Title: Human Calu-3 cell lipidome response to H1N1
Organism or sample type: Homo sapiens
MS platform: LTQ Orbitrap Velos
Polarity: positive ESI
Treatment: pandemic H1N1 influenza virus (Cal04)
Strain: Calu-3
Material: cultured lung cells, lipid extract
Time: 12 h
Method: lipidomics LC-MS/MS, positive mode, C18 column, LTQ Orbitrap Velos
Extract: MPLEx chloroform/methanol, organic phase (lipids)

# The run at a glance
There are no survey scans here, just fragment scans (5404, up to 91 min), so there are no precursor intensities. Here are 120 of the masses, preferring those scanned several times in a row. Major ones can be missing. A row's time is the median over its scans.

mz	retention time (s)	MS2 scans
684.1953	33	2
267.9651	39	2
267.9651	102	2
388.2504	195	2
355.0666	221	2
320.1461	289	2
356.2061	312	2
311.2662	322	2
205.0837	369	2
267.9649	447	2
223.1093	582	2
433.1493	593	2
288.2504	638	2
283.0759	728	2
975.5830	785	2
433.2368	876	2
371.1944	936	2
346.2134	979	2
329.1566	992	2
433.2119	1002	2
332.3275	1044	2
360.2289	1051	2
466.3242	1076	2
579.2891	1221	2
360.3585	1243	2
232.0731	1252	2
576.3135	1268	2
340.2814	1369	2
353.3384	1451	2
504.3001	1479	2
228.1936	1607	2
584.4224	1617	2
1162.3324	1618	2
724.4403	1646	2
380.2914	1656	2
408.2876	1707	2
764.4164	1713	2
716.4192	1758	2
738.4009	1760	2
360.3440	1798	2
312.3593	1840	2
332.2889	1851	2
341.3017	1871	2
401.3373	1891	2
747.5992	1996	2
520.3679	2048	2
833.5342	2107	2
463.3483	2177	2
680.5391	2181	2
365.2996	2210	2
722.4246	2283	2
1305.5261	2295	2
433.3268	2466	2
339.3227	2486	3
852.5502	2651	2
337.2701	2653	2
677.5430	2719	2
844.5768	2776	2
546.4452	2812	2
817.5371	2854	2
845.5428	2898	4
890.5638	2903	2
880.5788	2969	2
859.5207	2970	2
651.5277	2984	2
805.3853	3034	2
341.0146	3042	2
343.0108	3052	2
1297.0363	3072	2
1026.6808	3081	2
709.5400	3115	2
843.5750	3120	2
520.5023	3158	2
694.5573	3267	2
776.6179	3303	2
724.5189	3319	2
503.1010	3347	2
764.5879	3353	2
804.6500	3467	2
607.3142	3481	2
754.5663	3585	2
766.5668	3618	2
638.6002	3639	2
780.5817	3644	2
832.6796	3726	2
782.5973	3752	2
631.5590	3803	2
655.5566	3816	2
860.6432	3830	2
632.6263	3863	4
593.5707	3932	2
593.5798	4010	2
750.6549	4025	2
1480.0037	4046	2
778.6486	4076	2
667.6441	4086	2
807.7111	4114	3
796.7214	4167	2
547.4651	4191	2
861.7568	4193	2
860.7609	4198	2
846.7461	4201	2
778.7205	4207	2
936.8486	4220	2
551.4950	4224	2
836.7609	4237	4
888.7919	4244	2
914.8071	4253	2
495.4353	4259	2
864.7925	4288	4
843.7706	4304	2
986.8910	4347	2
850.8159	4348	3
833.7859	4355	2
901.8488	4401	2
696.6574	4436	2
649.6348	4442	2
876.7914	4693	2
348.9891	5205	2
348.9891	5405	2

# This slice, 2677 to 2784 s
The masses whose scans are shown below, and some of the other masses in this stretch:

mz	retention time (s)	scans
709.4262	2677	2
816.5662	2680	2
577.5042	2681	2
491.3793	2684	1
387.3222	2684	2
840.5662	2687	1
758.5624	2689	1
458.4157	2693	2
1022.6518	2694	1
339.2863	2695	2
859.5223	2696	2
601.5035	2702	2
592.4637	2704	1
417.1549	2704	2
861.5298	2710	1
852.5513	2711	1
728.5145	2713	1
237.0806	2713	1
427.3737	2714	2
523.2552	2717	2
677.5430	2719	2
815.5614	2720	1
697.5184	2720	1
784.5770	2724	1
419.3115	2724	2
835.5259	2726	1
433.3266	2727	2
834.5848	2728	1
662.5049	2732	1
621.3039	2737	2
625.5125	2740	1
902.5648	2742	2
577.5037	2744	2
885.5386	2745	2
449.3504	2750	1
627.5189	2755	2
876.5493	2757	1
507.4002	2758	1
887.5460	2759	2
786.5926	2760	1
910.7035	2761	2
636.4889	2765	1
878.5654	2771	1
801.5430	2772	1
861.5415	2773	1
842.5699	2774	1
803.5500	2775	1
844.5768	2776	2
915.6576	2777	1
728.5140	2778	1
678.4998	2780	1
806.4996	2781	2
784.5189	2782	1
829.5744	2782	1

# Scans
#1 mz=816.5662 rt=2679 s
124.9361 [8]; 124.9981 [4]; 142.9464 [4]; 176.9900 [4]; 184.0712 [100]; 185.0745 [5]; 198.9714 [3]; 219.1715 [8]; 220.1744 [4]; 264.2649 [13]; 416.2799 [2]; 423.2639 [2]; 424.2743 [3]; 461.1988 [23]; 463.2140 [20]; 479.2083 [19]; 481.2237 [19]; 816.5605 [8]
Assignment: Probably PS 38:2, C44H82NO10P, as [M+H]+. Estimated probability 0.89.
Peak formulas, by exact mass:
m/z 124.9981 C2H6O4P+
m/z 184.0712 C5H15NO4P+
m/z 219.1715 C15H23O+
m/z 264.2649 C18H34N+
m/z 816.5605 precursor

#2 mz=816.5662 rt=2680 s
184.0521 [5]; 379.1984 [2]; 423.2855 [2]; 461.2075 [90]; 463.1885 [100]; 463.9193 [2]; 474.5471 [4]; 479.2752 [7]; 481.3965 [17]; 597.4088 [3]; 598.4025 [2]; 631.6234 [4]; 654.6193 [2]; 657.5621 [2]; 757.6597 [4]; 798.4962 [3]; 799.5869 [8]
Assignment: The ion is C44H83NO10P+. A better scan would help confirm this. Much of the strong signal is not assigned to this ion.

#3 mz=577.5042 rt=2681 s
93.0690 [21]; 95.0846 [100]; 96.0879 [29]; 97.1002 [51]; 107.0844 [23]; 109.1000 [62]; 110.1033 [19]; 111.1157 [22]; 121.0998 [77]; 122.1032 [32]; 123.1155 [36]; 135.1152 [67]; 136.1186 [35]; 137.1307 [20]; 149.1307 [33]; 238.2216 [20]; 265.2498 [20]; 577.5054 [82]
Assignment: Fragments with one fitting formula: 149.1307 C11H17+, 137.1307 C10H17+, 135.1152 C10H15+, 123.1155 C9H15+, 121.0998 C9H13+, 111.1157 C8H15+, 109.1000 C8H13+, 107.0844 C8H11+, 97.1002 C7H13+, 95.0846 C7H11+, 93.0690 C7H9+. Candidate ion formulas, none certain: C39H65N2O+, score 0.11.

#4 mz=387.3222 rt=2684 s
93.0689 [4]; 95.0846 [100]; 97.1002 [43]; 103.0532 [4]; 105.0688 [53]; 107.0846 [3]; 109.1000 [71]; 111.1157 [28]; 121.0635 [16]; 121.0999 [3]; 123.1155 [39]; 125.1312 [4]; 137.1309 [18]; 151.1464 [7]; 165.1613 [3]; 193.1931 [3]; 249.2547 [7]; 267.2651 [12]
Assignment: The ion is C26H43O2+. Estimated probability 0.99.
Peak formulas, by exact mass:
m/z 93.0689 C7H9+
m/z 95.0846 C7H11+
m/z 97.1002 C7H13+
m/z 105.0688 C8H9+
m/z 109.1000 C8H13+
m/z 111.1157 C8H15+
m/z 121.0635 C8H9O+
m/z 123.1155 C9H15+
m/z 125.1312 C9H17+
m/z 137.1309 C10H17+
m/z 151.1464 C11H19+
m/z 249.2547 C18H33+
m/z 267.2651 C18H35O+
Chance of each structure for C26H42O2 [M+H]+:
0.39 2-phenylethenyl octadecanoate, CCCCCCCCCCCCCCCCCC(=O)OC=Cc1ccccc1
0.13 1-Phenyl-1,3-eicosanedione, CCCCCCCCCCCCCCCCCC(=O)CC(=O)c1ccccc1
0.07 (4-ethenylphenyl) octadecanoate, C=Cc1ccc(OC(=O)CCCCCCCCCCCCCCCCC)cc1
0.41 none of these

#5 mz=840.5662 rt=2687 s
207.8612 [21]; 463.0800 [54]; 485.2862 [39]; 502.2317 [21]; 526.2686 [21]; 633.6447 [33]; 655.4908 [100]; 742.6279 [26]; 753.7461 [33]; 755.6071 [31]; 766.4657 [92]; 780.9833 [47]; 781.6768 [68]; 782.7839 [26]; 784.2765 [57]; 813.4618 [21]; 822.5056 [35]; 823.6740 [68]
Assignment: Best ion formula, uncertain: C46H83NO10P+. Much of the strong signal is not assigned to this ion.

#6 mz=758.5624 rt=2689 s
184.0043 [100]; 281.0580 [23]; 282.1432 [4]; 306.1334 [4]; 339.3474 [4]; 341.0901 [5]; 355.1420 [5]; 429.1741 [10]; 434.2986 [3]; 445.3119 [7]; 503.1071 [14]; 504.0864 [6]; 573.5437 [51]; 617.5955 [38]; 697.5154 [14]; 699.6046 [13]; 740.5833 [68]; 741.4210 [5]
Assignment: Best ion formula, uncertain: C42H81NO8P+.

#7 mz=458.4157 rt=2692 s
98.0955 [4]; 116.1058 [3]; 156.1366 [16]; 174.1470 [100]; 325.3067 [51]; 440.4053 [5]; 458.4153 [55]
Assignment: The ion is C27H56NO4+. Estimated probability 0.99. Class: Fatty Acyls.
Peak formulas, by exact mass:
m/z 98.0955 C6H12N+
m/z 156.1366 C9H18NO+
m/z 174.1470 C9H20NO2+
m/z 325.3067 C21H41O2+
m/z 440.4053 C27H54NO3+
m/z 458.4153 precursor

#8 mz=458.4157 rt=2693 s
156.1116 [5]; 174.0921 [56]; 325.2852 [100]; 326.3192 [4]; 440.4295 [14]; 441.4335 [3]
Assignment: The ion is C27H56NO4+. A better scan would help confirm this. Much of the strong signal is not assigned to this ion.

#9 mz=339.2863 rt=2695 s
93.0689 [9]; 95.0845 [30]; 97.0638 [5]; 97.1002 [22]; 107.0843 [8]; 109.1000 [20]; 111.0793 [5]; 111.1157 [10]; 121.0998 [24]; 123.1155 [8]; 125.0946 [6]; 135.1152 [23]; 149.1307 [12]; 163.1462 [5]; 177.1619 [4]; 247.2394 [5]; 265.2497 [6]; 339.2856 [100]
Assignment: The ion is C21H39O3+. Estimated probability 1.00.
Peak formulas, by exact mass:
m/z 93.0689 C7H9+
m/z 95.0845 C7H11+
m/z 97.0638 C6H9O+
m/z 97.1002 C7H13+
m/z 107.0843 C8H11+
m/z 109.1000 C8H13+
m/z 111.0793 C7H11O+
m/z 111.1157 C8H15+
m/z 121.0998 C9H13+
m/z 123.1155 C9H15+
m/z 125.0946 C8H13O+
m/z 135.1152 C10H15+
m/z 149.1307 C11H17+
m/z 163.1462 C12H19+
m/z 177.1619 C13H21+
m/z 247.2394 C18H31+
m/z 265.2497 C18H33O+
m/z 339.2856 precursor

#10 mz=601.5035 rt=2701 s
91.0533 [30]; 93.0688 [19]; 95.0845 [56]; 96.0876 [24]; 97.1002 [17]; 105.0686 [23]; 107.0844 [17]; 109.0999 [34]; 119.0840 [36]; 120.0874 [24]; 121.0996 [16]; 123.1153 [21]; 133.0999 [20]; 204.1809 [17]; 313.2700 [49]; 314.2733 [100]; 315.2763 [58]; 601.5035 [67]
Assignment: Fragments with one fitting formula: 133.0999 C10H13+, 123.1153 C9H15+, 121.0996 C9H13+, 119.0840 C9H11+, 109.0999 C8H13+, 107.0844 C8H11+, 105.0686 C8H9+, 97.1002 C7H13+, 95.0845 C7H11+, 93.0688 C7H9+, 91.0533 C7H7+. Commonly read as 91.0533 (benzyl or tropylium), though other structures fit.

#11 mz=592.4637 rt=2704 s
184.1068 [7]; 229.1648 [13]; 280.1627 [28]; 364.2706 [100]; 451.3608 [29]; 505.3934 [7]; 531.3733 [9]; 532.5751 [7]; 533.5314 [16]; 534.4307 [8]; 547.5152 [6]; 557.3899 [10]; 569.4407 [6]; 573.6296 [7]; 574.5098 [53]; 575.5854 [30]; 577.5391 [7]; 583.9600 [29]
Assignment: The ion is C32H67NO6P+. A better scan would help confirm this.

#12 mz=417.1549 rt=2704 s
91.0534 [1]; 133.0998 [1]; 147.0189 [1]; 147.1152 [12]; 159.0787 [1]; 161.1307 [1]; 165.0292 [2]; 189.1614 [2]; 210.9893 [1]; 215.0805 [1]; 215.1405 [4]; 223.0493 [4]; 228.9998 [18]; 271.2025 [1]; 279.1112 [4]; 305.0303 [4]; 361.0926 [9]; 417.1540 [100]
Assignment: [M+H]+ of C19H30O6P2; a weak lead is CC(C)(C)c1ccc(OP2OCC3(COP(O)OC3)CO2)c(C(C)(C)C)c1 or something close to it. Estimated probability 0.51.
Peak formulas, by exact mass:
m/z 91.0534 C7H7+
m/z 133.0998 C10H13+
m/z 147.0189 C5H8O3P+
m/z 147.1152 C11H15+
m/z 159.0787 C11H11O+
m/z 161.1307 C12H17+
m/z 189.1614 C14H21+
m/z 215.0805 C10H16O3P+
m/z 215.1405 C15H19O+
m/z 223.0493 C11H12O3P+
m/z 228.9998 C5H11O6P2+
m/z 279.1112 C15H20O3P+
m/z 305.0303 C11H15O6P2+
m/z 361.0926 C15H23O6P2+
m/z 417.1540 precursor
Chance of each structure for C19H30O6P2 [M+H]+:
0.35 CC(C)(C)c1ccc(OP2OCC3(COP(O)OC3)CO2)c(C(C)(C)C)c1
0.65 none of these

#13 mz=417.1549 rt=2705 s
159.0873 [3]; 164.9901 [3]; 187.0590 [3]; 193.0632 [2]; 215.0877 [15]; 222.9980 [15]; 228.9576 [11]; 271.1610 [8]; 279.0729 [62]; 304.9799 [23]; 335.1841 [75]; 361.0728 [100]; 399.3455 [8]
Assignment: Best ion formula, uncertain: C19H31O6P2+. A better scan would help confirm this. Much of the strong signal is not assigned to this ion.

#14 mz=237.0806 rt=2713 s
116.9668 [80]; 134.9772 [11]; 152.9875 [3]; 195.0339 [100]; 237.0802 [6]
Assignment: Reads as inorganic or metal-containing ion. Estimated probability 0.93.

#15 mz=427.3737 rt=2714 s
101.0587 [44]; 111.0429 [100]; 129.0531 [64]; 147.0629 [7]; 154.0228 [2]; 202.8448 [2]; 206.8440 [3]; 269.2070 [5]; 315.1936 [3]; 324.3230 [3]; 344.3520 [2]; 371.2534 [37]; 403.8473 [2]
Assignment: C26H51O4+; most likely C26H50O4 as [M+H]+. No structure assigned. Estimated probability 0.97. Class: Fatty Acyls.
Peak formulas, by exact mass:
m/z 101.0587 C5H9O2+
m/z 111.0429 C6H7O2+
m/z 129.0531 C6H9O3+
m/z 147.0629 C6H11O4+
Chance of each structure for C26H50O4 [M+H]+:
0.21 bis(8-methylnonyl) hexanedioate, CC(C)CCCCCCCOC(=O)CCCCC(=O)OCCCCCCCC(C)C
0.08 didecyl hexanedioate, CCCCCCCCCCOC(=O)CCCCC(=O)OCCCCCCCCCC
0.03 bis(5-methyl-2-propan-2-ylhexyl) hexanedioate, CC(C)CCC(COC(=O)CCCCC(=O)OCC(CCC(C)C)C(C)C)C(C)C
0.68 none of these

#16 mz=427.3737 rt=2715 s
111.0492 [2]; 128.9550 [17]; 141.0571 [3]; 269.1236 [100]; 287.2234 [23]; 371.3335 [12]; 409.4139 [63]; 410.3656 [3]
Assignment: The ion is C26H51O4+. A better scan would help confirm this. Much of the strong signal is not assigned to this ion.

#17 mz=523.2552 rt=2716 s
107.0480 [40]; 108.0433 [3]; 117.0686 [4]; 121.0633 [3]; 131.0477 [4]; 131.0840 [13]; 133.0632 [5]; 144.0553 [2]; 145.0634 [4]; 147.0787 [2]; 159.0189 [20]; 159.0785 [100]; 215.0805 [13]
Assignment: Fragments with one fitting formula: 131.0840 C10H11+, 107.0480 C7H7O+. Candidate ion formulas, none certain: C28H40N2NaO4S+, score 0.14.

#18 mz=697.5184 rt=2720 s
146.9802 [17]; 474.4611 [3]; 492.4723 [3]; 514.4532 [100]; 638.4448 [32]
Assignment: [M+Na]+ of SM 32:1;O2, C37H75N2O6P. Estimated probability 0.97.
Peak formulas, by exact mass:
m/z 146.9802 C2H5NaO4P+
m/z 514.4532 C32H61NNaO2+
m/z 638.4448 C34H66NNaO6P+

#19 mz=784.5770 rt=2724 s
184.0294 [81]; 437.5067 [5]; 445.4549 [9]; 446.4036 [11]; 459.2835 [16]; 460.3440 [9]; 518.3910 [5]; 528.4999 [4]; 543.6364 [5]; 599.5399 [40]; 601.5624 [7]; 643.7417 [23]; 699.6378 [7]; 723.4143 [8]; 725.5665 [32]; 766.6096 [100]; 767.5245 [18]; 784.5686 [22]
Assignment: Best ion formula, uncertain: C44H83NO8P+.

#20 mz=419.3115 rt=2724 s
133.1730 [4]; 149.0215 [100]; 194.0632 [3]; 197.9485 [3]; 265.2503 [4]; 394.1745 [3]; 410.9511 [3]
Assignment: C26H43O4+; most likely C26H42O4 as [M+H]+. No structure assigned. Estimated probability 0.95. Class: Benzene and substituted derivatives.
Peak formulas, by exact mass:
m/z 149.0215 C8H5O3+

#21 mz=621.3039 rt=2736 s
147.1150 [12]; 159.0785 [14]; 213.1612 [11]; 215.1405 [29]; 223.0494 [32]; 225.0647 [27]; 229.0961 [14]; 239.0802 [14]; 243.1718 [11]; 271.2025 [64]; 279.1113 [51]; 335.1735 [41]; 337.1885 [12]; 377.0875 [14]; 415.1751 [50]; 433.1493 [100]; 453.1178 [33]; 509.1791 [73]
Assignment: C33H51O7P2+; most likely C33H50O7P2 as [M+H]+. No structure assigned. Estimated probability 0.94. Class: Benzene and substituted derivatives.
Peak formulas, by exact mass:
m/z 147.1150 C11H15+
m/z 159.0785 C11H11O+
m/z 213.1612 C16H21+
m/z 215.1405 C15H19O+
m/z 223.0494 C11H12O3P+
m/z 225.0647 C11H14O3P+
m/z 229.0961 C11H18O3P+
m/z 239.0802 C12H16O3P+
m/z 243.1718 C17H23O+
m/z 271.2025 C19H27O+
m/z 279.1113 C15H20O3P+
m/z 335.1735 C19H28O3P+
m/z 337.1885 C19H30O3P+
m/z 377.0875 C15H23O7P2+
m/z 415.1751 C20H33O5P2+
m/z 433.1493 C19H31O7P2+
m/z 453.1178 C21H27O7P2+
m/z 509.1791 C25H35O7P2+

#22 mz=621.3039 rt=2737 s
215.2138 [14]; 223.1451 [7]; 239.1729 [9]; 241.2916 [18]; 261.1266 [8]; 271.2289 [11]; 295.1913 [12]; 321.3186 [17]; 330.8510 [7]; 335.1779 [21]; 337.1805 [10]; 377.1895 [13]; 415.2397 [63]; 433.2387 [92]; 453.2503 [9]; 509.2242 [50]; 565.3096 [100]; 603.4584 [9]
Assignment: The ion is C33H51O7P2+. A better scan would help confirm this.

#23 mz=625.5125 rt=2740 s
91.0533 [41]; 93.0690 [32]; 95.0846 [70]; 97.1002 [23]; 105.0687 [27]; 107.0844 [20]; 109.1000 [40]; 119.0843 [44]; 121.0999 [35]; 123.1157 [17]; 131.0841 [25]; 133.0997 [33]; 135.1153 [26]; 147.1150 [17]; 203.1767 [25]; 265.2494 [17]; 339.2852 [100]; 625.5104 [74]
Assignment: C41H69O4+; most likely C41H70O5 as [M+H-H2O]+. No structure assigned. Estimated probability 0.98. Class: Glycerolipids.
Peak formulas, by exact mass:
m/z 91.0533 C7H7+
m/z 93.0690 C7H9+
m/z 95.0846 C7H11+
m/z 97.1002 C7H13+
m/z 105.0687 C8H9+
m/z 107.0844 C8H11+
m/z 109.1000 C8H13+
m/z 119.0843 C9H11+
m/z 121.0999 C9H13+
m/z 123.1157 C9H15+
m/z 131.0841 C10H11+
m/z 133.0997 C10H13+
m/z 135.1153 C10H15+
m/z 147.1150 C11H15+
m/z 203.1767 C15H23+
m/z 265.2494 C18H33O+
m/z 339.2852 C21H39O3+
m/z 625.5104 precursor

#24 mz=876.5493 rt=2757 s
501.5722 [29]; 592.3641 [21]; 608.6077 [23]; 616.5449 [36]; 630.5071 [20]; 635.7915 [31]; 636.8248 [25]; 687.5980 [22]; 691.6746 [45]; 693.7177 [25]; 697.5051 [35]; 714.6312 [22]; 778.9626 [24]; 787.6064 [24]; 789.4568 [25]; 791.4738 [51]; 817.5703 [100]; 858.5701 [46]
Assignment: Best ion formula, uncertain: C43H84NNaO13P+. Another ion of the same compound would help confirm this.

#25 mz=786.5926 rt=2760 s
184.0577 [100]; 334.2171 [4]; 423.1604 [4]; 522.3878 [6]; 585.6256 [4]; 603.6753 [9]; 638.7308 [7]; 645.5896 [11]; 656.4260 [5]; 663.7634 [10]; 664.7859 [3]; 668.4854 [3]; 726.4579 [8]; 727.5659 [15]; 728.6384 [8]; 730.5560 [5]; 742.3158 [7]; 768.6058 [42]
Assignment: Best ion formula, uncertain: C44H85NO8P+. Estimated probability 0.66. Class: Glycerophospholipids.
Peak formulas, by exact mass:
m/z 184.0577 C8H10NO4+
m/z 522.3878 C27H57NO6P+

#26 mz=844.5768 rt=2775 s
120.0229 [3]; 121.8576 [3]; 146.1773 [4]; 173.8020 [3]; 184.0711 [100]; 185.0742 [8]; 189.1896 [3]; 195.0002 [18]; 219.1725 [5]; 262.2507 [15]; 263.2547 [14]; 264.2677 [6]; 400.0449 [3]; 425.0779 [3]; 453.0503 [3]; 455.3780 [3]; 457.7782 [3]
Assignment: Level 4: C49H83NO8P+.
Peak formulas, by exact mass:
m/z 184.0711 C5H15NO4P+
m/z 219.1725 C15H23O+
m/z 262.2507 C18H32N+

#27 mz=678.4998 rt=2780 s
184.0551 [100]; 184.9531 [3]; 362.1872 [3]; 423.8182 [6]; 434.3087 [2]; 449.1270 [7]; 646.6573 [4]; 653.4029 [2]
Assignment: Best ion formula, uncertain: C36H73NO8P+. Much of the strong signal is not assigned to this ion.

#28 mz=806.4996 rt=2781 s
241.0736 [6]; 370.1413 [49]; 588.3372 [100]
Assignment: C48H69N3NaO6+; most likely C48H69N3O6 as [M+Na]+. No structure assigned. Estimated probability 0.75. Class: Benzene and substituted derivatives. A better scan would help confirm this.
Peak formulas, by exact mass:
m/z 241.0736 C17H9N2+

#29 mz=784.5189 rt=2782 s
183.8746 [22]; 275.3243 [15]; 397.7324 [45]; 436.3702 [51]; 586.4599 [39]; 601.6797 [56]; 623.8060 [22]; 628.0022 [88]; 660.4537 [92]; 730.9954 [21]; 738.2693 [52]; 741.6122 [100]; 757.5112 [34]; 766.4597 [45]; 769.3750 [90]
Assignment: Appears at about the same time as scan 28, and the two masses fit one molecule, C48H69N3O6, as [M+Na]+ there and [M+H]+ here. So this ion is probably C48H70N3O6+.

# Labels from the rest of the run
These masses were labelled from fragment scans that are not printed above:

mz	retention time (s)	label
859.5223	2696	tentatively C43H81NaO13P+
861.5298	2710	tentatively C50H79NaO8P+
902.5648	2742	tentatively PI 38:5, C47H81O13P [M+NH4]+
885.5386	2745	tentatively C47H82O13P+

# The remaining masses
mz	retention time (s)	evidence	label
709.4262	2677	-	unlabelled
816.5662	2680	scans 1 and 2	likely PS 38:2, C44H82NO10P [M+H]+
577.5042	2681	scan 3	unlabelled
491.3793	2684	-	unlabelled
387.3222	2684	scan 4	C26H43O2+
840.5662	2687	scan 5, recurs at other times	tentatively C46H83NO10P+ (the spectrum may be mixed) (perhaps background, or a peak's tail)
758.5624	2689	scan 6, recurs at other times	tentatively C42H81NO8P+ (perhaps background, or a peak's tail)
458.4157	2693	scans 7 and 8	C27H56NO4+
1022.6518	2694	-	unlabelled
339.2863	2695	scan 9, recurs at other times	C21H39O3+ (perhaps background, or a peak's tail)
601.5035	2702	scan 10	unlabelled
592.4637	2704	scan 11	probably C32H67NO6P+
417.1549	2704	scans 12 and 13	tentatively CC(C)(C)c1ccc(OP2OCC3(COP(O)OC3)CO2)c(C(C)(C)C)c1 or an isomer, C19H30O6P2 [M+H]+, usually a lab contaminant
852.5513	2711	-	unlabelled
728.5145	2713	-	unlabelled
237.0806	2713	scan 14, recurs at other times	probably an inorganic or metal-containing ion (perhaps background, or a peak's tail)
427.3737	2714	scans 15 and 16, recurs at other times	probably C26H50O4 [M+H]+ (perhaps background, or a peak's tail)
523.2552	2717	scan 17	unlabelled
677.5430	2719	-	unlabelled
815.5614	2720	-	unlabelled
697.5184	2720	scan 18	SM 32:1;O2, C37H75N2O6P [M+Na]+
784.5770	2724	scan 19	tentatively C44H83NO8P+
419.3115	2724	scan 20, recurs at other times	probably C26H42O4 [M+H]+ (perhaps background, or a peak's tail)
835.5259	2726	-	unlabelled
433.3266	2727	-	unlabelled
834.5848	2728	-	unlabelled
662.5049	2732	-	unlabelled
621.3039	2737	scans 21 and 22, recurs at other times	probably C33H50O7P2 [M+H]+ (perhaps background, or a peak's tail)
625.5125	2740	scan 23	probably C41H70O5 [M+H-H2O]+
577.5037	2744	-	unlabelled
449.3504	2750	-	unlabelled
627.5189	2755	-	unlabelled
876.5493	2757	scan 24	tentatively C43H84NNaO13P+
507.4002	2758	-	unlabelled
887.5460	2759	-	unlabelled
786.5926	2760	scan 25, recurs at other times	tentatively C44H85NO8P+ (perhaps background, or a peak's tail)
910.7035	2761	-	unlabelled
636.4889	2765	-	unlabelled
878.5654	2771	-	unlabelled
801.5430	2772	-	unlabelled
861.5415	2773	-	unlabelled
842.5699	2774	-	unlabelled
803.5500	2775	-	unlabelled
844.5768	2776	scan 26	C49H83NO8P+
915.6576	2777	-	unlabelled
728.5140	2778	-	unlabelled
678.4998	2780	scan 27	tentatively C36H73NO8P+ (the spectrum may be mixed)
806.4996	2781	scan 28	probably C48H69N3O6 [M+Na]+
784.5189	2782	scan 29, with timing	probably [M+H]+ of the molecule that gives 806.4996 (C48H69N3O6)
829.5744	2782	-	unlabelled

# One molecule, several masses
- At 2781 s, 2 masses probably come from one molecule, C48H69N3O6: 806.4996 [M+Na]+ and 784.5189 [M+H]+.